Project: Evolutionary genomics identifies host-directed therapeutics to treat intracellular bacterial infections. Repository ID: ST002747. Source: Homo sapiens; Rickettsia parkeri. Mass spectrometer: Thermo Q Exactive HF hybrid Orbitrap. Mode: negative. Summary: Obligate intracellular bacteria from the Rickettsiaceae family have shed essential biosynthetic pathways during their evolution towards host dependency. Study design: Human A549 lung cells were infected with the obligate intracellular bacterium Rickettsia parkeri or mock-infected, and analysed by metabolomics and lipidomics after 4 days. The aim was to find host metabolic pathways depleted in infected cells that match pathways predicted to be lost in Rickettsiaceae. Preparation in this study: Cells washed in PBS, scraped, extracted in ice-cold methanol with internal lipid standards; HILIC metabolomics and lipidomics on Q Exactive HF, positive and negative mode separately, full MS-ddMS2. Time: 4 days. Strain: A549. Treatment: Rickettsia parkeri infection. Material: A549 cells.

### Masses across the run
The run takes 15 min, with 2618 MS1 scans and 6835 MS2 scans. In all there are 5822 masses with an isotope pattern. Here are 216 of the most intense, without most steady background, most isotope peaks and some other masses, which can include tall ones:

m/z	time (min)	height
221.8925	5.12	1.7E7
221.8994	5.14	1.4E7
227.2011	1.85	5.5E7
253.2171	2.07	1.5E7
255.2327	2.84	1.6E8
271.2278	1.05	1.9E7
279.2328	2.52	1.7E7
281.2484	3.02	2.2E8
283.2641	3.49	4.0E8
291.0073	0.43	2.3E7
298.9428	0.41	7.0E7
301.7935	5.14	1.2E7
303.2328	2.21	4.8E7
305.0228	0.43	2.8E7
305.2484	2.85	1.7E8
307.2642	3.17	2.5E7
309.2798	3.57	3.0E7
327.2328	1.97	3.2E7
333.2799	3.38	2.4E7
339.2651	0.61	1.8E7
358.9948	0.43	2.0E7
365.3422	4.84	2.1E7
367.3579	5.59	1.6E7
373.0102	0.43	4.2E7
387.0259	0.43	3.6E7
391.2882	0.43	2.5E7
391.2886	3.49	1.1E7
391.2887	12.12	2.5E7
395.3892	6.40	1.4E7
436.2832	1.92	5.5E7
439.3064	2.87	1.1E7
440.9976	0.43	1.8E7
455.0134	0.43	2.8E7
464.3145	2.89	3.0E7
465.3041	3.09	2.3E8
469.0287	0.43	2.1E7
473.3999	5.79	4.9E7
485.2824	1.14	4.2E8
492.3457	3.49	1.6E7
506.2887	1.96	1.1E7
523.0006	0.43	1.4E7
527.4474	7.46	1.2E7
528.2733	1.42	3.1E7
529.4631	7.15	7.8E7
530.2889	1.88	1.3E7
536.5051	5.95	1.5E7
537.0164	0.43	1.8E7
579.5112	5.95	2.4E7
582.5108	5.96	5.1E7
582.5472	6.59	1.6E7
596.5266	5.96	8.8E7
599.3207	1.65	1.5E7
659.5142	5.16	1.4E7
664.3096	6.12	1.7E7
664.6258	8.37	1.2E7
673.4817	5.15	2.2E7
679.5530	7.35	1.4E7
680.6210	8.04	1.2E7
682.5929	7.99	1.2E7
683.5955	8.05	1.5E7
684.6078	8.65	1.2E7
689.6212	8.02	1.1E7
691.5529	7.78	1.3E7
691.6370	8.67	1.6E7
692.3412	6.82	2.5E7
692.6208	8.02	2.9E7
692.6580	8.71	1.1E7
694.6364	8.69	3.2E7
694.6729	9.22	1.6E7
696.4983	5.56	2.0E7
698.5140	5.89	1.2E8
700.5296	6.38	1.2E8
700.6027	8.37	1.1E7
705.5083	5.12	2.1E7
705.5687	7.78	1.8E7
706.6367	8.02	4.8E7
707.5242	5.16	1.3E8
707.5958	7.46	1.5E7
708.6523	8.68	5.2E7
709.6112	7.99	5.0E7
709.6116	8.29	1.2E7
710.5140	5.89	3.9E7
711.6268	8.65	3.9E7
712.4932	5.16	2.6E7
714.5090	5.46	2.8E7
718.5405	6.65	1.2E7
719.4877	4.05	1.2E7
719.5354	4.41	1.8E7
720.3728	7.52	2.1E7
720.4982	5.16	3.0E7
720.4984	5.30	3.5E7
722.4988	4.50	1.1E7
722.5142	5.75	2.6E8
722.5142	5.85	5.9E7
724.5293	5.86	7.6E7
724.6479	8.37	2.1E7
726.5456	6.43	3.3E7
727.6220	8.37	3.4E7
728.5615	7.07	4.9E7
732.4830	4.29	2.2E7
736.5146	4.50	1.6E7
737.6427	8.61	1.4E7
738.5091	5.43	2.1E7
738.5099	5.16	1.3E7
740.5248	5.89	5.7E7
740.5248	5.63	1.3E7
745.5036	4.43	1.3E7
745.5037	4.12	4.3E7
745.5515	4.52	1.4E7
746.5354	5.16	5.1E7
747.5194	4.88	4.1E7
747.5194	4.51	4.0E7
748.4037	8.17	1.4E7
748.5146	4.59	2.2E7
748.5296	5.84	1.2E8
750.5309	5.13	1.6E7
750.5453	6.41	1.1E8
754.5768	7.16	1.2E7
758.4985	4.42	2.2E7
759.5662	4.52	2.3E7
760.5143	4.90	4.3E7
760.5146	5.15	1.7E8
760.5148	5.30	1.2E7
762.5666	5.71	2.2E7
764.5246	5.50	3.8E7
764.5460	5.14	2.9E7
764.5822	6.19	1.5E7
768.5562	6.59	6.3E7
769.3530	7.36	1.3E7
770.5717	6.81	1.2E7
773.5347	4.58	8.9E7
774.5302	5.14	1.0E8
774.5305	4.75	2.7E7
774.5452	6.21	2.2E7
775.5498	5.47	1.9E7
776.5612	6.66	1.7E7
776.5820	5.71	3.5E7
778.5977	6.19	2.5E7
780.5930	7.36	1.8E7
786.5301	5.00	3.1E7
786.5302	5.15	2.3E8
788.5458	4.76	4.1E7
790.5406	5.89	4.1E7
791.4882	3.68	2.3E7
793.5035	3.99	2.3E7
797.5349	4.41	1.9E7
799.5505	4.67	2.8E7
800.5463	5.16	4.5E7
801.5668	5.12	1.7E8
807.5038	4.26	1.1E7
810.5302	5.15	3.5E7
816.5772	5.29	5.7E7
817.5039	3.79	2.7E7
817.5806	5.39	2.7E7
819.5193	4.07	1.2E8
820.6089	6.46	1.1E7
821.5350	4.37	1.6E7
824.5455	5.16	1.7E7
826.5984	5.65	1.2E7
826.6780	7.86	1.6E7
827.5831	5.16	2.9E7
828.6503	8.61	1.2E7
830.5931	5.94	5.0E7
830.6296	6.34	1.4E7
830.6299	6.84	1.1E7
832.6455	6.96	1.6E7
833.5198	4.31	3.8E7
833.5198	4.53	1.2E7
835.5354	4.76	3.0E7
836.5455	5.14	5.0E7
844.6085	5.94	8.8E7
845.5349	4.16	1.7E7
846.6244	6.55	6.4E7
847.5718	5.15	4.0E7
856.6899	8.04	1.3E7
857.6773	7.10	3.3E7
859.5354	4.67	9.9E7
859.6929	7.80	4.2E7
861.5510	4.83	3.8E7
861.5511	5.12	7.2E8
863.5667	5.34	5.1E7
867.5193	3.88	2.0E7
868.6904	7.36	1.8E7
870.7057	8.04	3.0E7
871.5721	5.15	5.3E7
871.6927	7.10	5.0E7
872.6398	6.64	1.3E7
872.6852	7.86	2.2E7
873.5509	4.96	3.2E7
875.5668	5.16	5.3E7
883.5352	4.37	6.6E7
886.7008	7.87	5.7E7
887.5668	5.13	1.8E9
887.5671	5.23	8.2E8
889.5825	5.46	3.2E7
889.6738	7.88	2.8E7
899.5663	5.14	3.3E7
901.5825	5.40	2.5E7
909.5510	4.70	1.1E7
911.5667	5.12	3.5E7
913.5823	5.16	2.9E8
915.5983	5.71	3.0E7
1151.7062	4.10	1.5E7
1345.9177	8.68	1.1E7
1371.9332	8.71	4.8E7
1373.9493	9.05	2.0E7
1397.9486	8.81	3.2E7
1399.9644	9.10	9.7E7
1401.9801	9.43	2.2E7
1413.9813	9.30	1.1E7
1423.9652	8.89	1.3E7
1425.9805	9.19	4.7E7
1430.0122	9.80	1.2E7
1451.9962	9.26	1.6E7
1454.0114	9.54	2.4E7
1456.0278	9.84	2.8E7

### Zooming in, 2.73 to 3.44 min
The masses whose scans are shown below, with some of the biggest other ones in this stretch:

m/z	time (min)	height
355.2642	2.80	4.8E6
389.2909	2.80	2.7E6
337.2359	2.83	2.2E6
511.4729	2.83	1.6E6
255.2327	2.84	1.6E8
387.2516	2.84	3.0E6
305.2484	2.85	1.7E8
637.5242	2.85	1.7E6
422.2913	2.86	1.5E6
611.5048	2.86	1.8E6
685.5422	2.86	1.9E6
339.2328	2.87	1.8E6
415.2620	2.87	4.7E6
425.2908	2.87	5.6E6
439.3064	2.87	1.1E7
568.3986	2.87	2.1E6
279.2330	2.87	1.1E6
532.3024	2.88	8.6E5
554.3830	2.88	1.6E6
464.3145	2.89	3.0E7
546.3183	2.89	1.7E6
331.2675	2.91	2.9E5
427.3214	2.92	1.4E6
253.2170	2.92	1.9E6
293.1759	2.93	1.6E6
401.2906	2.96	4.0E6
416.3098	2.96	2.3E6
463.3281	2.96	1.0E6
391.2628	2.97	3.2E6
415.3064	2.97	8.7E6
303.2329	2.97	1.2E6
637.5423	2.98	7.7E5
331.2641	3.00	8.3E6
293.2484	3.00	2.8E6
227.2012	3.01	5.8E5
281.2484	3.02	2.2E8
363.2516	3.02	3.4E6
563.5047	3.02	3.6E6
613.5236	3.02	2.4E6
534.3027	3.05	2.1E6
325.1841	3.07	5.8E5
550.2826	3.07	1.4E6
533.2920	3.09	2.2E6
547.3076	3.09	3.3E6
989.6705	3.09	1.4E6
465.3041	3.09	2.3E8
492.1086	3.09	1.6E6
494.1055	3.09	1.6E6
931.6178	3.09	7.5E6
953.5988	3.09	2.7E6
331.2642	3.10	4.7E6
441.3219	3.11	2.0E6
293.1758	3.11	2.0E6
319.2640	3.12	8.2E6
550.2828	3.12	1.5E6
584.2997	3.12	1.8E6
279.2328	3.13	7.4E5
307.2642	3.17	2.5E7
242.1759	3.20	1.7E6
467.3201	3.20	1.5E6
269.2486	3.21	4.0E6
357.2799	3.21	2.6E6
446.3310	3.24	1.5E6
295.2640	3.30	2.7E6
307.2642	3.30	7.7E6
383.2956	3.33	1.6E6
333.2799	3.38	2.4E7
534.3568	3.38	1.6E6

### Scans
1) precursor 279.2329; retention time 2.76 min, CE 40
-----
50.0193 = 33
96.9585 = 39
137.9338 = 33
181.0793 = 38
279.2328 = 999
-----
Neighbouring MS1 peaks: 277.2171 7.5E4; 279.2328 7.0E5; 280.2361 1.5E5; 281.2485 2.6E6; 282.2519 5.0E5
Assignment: Best ion formula, uncertain: C18H31O2-. This scan alone may not settle the call.

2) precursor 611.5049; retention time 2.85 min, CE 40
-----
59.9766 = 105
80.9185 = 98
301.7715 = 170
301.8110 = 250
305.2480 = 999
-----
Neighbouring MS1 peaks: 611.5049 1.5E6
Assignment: Ion formula C40H67O4-; adduct and structure open.
Fragment ions: 305.2480: C20H33O2-

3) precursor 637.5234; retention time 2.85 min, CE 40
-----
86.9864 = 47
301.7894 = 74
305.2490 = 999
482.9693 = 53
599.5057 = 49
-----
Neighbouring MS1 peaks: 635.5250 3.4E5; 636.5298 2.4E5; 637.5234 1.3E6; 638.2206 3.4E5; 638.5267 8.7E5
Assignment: Best ion formula, uncertain: C39H71O6-. The selected precursor is its M+2 isotope peak.

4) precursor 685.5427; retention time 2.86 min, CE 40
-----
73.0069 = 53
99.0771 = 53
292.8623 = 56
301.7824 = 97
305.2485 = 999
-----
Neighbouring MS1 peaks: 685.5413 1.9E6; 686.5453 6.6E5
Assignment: Best ion formula, uncertain: C43H73O6-.
Fragment ions: 305.2485: C20H33O2-

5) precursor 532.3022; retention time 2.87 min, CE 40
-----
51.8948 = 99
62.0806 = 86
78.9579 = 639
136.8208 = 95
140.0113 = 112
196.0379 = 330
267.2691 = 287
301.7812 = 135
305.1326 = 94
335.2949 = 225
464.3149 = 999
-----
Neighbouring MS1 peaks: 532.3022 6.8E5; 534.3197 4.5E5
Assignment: Best ion formula, uncertain: C24H48NNaO8P-. This ion alone may not settle the call.
Fragment ions: 464.3149: C23H47NO6P- loss of CHNaO2; 335.2949: C22H39O2-; 267.2691: C18H35O-

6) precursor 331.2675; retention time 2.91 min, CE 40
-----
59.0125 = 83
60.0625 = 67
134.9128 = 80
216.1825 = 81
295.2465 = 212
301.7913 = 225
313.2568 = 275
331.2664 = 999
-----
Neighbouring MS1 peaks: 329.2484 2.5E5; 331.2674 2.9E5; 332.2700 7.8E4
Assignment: Best ion formula, uncertain: C19H39O2S-. This scan alone may not settle the call.

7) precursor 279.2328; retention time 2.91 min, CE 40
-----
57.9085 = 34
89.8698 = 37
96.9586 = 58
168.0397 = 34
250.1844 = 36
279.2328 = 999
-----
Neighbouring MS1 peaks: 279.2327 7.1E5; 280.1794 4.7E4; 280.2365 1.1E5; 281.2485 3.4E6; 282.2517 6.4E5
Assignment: Best ion formula, uncertain: C18H31O2-. This scan alone may not settle the call.

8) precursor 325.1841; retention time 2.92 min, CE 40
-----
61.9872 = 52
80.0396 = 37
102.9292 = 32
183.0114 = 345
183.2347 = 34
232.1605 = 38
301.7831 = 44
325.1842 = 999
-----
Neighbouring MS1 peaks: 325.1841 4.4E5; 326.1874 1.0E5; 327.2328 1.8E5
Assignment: Ion formula C18H29O3S-; adduct and structure open. Class: Benzene and substituted derivatives. This scan alone may not settle the call.
Fragment ions: 325.1842: C18H29O3S- (precursor); 183.0114: C8H7O3S-

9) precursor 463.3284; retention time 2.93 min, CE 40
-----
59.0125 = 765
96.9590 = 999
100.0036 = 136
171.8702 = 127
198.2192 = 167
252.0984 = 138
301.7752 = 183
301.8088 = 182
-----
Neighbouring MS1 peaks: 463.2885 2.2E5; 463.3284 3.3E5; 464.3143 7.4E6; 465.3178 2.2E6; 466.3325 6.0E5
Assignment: Best ion formula, uncertain: C24H47O8-. This scan alone may not settle the call. Some main peaks are unassigned, so the spectrum may be mixed.

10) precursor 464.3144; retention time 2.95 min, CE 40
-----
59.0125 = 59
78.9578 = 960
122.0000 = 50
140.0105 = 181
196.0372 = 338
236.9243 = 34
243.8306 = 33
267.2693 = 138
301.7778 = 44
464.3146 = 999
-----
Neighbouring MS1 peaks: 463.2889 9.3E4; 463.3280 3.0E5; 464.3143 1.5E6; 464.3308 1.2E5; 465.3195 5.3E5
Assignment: Best ion formula, uncertain: C23H47NO6P-. This scan alone may not settle the call.

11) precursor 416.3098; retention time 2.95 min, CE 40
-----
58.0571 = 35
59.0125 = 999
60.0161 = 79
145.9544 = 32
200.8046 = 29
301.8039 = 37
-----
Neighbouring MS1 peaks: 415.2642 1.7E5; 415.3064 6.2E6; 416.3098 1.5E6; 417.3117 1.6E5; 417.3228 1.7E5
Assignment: Best ion formula, uncertain: C23H43O6-. The selected precursor is its M+1 isotope peak.

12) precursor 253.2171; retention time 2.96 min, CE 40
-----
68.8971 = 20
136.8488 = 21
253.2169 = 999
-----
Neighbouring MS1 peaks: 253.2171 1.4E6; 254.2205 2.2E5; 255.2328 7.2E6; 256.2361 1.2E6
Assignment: Best ion formula, uncertain: C16H29O2-. This scan alone may not settle the call.

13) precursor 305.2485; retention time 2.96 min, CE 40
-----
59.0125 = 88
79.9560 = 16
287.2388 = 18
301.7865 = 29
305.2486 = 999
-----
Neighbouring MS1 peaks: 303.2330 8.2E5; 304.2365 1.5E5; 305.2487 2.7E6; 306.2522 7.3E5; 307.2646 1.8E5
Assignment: Ion formula C20H33O2-; adduct and structure open. This scan alone may not settle the call.

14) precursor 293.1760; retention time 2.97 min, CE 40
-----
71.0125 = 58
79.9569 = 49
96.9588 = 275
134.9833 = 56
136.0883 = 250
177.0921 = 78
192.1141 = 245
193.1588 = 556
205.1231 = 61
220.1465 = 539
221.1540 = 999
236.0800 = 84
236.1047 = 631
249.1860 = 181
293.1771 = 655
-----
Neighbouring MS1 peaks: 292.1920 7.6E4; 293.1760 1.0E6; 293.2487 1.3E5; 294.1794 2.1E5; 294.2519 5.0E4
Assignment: Precursor loses CO2 to 249.1860. No formula scored well. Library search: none.

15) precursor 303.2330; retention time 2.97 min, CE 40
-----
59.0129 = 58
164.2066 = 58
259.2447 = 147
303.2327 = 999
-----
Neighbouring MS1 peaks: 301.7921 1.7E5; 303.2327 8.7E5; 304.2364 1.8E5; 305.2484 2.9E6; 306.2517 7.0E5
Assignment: Best ion formula, uncertain: C20H31O2-. This scan alone may not settle the call.

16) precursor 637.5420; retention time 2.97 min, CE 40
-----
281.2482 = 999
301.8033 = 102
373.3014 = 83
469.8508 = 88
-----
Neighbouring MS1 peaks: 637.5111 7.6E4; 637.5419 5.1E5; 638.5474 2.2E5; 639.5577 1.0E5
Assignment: Ion formula C39H73O6-; adduct and structure open.
Fragment ions: 281.2482: C18H33O2-

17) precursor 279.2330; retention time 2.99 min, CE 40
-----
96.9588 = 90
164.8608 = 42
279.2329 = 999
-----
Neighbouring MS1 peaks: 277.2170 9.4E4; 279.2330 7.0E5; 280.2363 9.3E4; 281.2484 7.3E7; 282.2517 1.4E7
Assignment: Best ion formula, uncertain: C18H31O2-. This scan alone may not settle the call.

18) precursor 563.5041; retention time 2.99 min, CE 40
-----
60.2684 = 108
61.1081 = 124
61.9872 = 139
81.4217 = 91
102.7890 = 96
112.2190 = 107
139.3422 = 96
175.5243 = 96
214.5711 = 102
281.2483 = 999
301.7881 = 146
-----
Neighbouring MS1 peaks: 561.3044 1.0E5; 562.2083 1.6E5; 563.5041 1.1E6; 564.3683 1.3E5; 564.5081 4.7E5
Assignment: Ion formula C36H67O4-; adduct and structure open. This scan alone may not settle the call.
Fragment ions: 281.2483: C18H33O2-

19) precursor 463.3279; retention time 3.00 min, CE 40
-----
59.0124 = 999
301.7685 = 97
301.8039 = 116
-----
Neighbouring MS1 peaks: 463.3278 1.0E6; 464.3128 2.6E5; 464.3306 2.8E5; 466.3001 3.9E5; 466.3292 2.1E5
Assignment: Best ion formula, uncertain: C24H47O8-. This scan alone may not settle the call.

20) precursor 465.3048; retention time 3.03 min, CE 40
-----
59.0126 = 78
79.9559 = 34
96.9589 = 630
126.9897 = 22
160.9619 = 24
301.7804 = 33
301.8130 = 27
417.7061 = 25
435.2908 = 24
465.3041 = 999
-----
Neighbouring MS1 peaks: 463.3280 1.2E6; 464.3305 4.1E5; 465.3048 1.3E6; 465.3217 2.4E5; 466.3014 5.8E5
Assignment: Best ion formula, uncertain: C27H45O4S-.

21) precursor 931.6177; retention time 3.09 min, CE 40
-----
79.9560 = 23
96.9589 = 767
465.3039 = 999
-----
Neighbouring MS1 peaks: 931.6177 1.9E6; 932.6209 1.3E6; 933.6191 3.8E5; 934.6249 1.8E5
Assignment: Appears at about the same time as scan 20, and together they fit one molecule, C27H46O4S, as [M-H]- there and [2M-H]- here. So this ion is probably C54H91O8S2-.
Fragment ions: 465.3039: C27H45O4S-

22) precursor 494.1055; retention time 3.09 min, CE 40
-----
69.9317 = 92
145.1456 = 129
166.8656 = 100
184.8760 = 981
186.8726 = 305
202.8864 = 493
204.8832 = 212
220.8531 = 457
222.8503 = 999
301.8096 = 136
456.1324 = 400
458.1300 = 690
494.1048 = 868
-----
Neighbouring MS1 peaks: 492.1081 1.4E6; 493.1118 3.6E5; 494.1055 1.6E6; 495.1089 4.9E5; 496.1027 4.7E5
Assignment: Likely inorganic or metal-containing ion.

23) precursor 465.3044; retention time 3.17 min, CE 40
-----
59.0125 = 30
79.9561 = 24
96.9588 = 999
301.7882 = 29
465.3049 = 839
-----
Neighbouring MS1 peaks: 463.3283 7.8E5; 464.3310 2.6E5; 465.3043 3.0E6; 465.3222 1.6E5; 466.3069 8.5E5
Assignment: Best ion formula, uncertain: C27H45O4S-.

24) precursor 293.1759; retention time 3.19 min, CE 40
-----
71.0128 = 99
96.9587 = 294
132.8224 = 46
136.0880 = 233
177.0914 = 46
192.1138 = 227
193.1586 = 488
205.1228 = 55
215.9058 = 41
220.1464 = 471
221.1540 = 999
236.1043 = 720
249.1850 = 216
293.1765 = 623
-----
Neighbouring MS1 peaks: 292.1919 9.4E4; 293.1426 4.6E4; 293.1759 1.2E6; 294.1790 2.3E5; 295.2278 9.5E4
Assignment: Precursor loses CO2 to 249.1850. No formula scored well. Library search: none.

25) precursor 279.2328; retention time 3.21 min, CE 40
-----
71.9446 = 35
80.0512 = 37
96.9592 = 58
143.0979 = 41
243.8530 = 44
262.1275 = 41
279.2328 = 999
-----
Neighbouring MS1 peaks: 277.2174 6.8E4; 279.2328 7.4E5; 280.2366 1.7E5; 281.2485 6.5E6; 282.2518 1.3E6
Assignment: Best ion formula, uncertain: C18H31O2-. This scan alone may not settle the call.

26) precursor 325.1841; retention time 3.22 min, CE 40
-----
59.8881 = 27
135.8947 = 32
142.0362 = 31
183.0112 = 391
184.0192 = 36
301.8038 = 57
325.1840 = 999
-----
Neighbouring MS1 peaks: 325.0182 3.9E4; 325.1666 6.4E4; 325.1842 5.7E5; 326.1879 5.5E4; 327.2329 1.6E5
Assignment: [M-H]- of C18H30O3S; a weak lead is 4-dodecan-3-ylbenzenesulfonic acid, CCCCCCCCCC(CC)c1ccc(S(=O)(=O)O)cc1 or something close to it. This scan alone may not settle the call.
Candidates for C18H30O3S [M-H]-, with the chance of each: 4-dodecan-3-ylbenzenesulfonic acid, CCCCCCCCCC(CC)c1ccc(S(=O)(=O)O)cc1 22%; Dodecylbenzenesulfonic acid, CCCCCCCCCCCCc1ccc(S(=O)(=O)O)cc1 7%; 4-dodecan-4-ylbenzenesulfonic acid, CCCCCCCCC(CCC)c1ccc(S(=O)(=O)O)cc1 5%; 4-dodecan-6-ylbenzenesulfonic acid, CCCCCCC(CCCCC)c1ccc(S(=O)(=O)O)cc1 5%; 4-dodecan-5-ylbenzenesulfonic acid, CCCCCCCC(CCCC)c1ccc(S(=O)(=O)O)cc1 5%; none of these 56%
Fragment ions: 325.1840: C18H29O3S- (precursor); 183.0112: C8H7O3S-

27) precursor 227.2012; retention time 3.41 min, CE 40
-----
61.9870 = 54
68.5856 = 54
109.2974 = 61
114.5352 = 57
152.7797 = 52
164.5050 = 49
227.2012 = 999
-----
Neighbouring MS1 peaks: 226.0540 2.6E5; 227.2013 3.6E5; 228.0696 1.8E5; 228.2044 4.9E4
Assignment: Ion formula C14H27O2-; adduct and structure open. May be an in-source fragment.

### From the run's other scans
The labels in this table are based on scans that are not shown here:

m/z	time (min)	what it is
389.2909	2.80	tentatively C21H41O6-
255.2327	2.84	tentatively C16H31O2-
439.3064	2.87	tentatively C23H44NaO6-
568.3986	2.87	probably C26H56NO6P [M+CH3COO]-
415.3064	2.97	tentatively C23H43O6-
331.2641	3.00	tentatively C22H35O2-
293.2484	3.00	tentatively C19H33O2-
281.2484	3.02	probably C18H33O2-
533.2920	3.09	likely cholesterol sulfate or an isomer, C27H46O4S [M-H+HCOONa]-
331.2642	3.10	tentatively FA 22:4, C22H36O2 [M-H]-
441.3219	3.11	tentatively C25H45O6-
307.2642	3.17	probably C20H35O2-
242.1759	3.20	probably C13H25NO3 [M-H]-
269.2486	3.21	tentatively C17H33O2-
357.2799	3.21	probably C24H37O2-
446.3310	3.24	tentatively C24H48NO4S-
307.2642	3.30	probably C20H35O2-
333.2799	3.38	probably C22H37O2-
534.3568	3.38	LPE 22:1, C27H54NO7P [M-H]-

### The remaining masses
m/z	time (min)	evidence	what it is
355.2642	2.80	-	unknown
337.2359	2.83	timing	probably [M-H+CH3COONa]- of the molecule that gives 255.2327 (tentatively C16H32O2)
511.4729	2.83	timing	probably [2M-H]- of the molecule that gives 255.2327 (tentatively C16H32O2)
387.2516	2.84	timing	probably [M-H+CH3COONa]- of the molecule that gives 305.2484 (C20H34O2)
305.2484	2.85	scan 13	probably C20H33O2-, which with 387.2516 and 611.5048 fits [M-H]- of C20H34O2
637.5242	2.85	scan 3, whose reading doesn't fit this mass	unknown
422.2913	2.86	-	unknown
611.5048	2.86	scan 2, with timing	probably [2M-H]- of the molecule that gives 305.2484 (C20H34O2)
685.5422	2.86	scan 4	tentatively C43H73O6-
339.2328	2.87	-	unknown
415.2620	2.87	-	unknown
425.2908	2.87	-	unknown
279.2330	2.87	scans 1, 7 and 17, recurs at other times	tentatively C18H31O2- (perhaps background, or a peak's tail)
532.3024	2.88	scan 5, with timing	probably [M-H+HCOONa]- of the molecule that gives 464.3145 (tentatively C23H48NO6P)
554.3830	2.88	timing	probably [M+HCOO]- of the molecule that gives 568.3986 (C26H56NO6P)
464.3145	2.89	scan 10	tentatively C23H47NO6P-, which with 532.3024 and 546.3183 fits [M-H]- of C23H48NO6P
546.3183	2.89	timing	probably [M-H+CH3COONa]- of the molecule that gives 464.3145 (tentatively C23H48NO6P)
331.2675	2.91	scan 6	tentatively C19H39O2S-
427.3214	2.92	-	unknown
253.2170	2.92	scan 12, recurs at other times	tentatively C16H29O2- (perhaps background, or a peak's tail)
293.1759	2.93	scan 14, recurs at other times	unknown (perhaps background, or a peak's tail)
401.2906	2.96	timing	probably [M+HCOO]- of the molecule that gives 415.3064 (tentatively C21H40O4)
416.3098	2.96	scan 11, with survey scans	probably an isotope peak of 415.3064
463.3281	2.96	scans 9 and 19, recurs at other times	tentatively C24H47O8- (the spectrum may be mixed) (perhaps background, or a peak's tail)
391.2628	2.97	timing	probably [M+Cl]- of the molecule that gives 415.3064 (tentatively C21H40O4)
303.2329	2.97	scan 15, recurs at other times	tentatively C20H31O2- (perhaps background, or a peak's tail)
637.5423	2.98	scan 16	C39H73O6-
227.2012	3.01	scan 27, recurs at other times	probably C14H27O2- (perhaps background, or a peak's tail)
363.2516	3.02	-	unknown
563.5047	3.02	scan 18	probably C36H67O4-
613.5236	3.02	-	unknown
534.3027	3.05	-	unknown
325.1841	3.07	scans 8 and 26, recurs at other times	tentatively 4-dodecan-3-ylbenzenesulfonic acid or an isomer, C18H30O3S [M-H]-, usually a lab contaminant (perhaps background, or a peak's tail)
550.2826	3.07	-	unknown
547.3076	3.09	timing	probably [M-H+CH3COONa]- of the molecule that gives 533.2920 (likely cholesterol sulfate or an isomer)
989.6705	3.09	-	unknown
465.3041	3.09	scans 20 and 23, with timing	probably [M-H]- of the molecule that gives 533.2920 (likely cholesterol sulfate or an isomer)
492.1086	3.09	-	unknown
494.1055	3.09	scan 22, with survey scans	probably an isotope peak of 492.1086
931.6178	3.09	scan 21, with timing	probably [2M-H]- of the molecule that gives 533.2920 (likely cholesterol sulfate or an isomer)
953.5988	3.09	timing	probably [2M+Na-2H]- of the molecule that gives 533.2920 (likely cholesterol sulfate or an isomer)
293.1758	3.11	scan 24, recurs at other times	unknown (perhaps background, or a peak's tail)
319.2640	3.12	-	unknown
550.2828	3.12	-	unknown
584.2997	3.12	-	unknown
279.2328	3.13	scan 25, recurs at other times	tentatively C18H31O2- (perhaps background, or a peak's tail)
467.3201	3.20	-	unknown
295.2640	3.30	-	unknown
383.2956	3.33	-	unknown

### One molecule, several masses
- At 2.84 min, 3 masses probably come from one molecule, C16H32O2: 255.2327 [M-H]-, 337.2359 [M-H+CH3COONa]- and 511.4729 [2M-H]-.
- At 2.85 min, 3 masses probably come from one molecule, C20H34O2: 305.2484 [M-H]-, 387.2516 [M-H+CH3COONa]- and 611.5048 [2M-H]-.
- At 2.87 min, 2 masses probably come from one molecule, C26H56NO6P: 568.3986 [M+CH3COO]- and 554.3830 [M+HCOO]-.
- At 2.89 min, 3 masses probably come from one molecule, C23H48NO6P: 464.3145 [M-H]-, 532.3024 [M-H+HCOONa]- and 546.3183 [M-H+CH3COONa]-.
- At 2.97 min, 3 masses probably come from one molecule, C21H40O4: 415.3064 [M+CH3COO]-, 401.2906 [M+HCOO]- and 391.2628 [M+Cl]-.
- At 3.09 min, 5 masses probably come from one molecule, likely cholesterol sulfate or an isomer (C27H46O4S): 533.2920 [M-H+HCOONa]-, 465.3041 [M-H]-, 547.3076 [M-H+CH3COONa]-, 931.6178 [2M-H]- and 953.5988 [2M+Na-2H]-.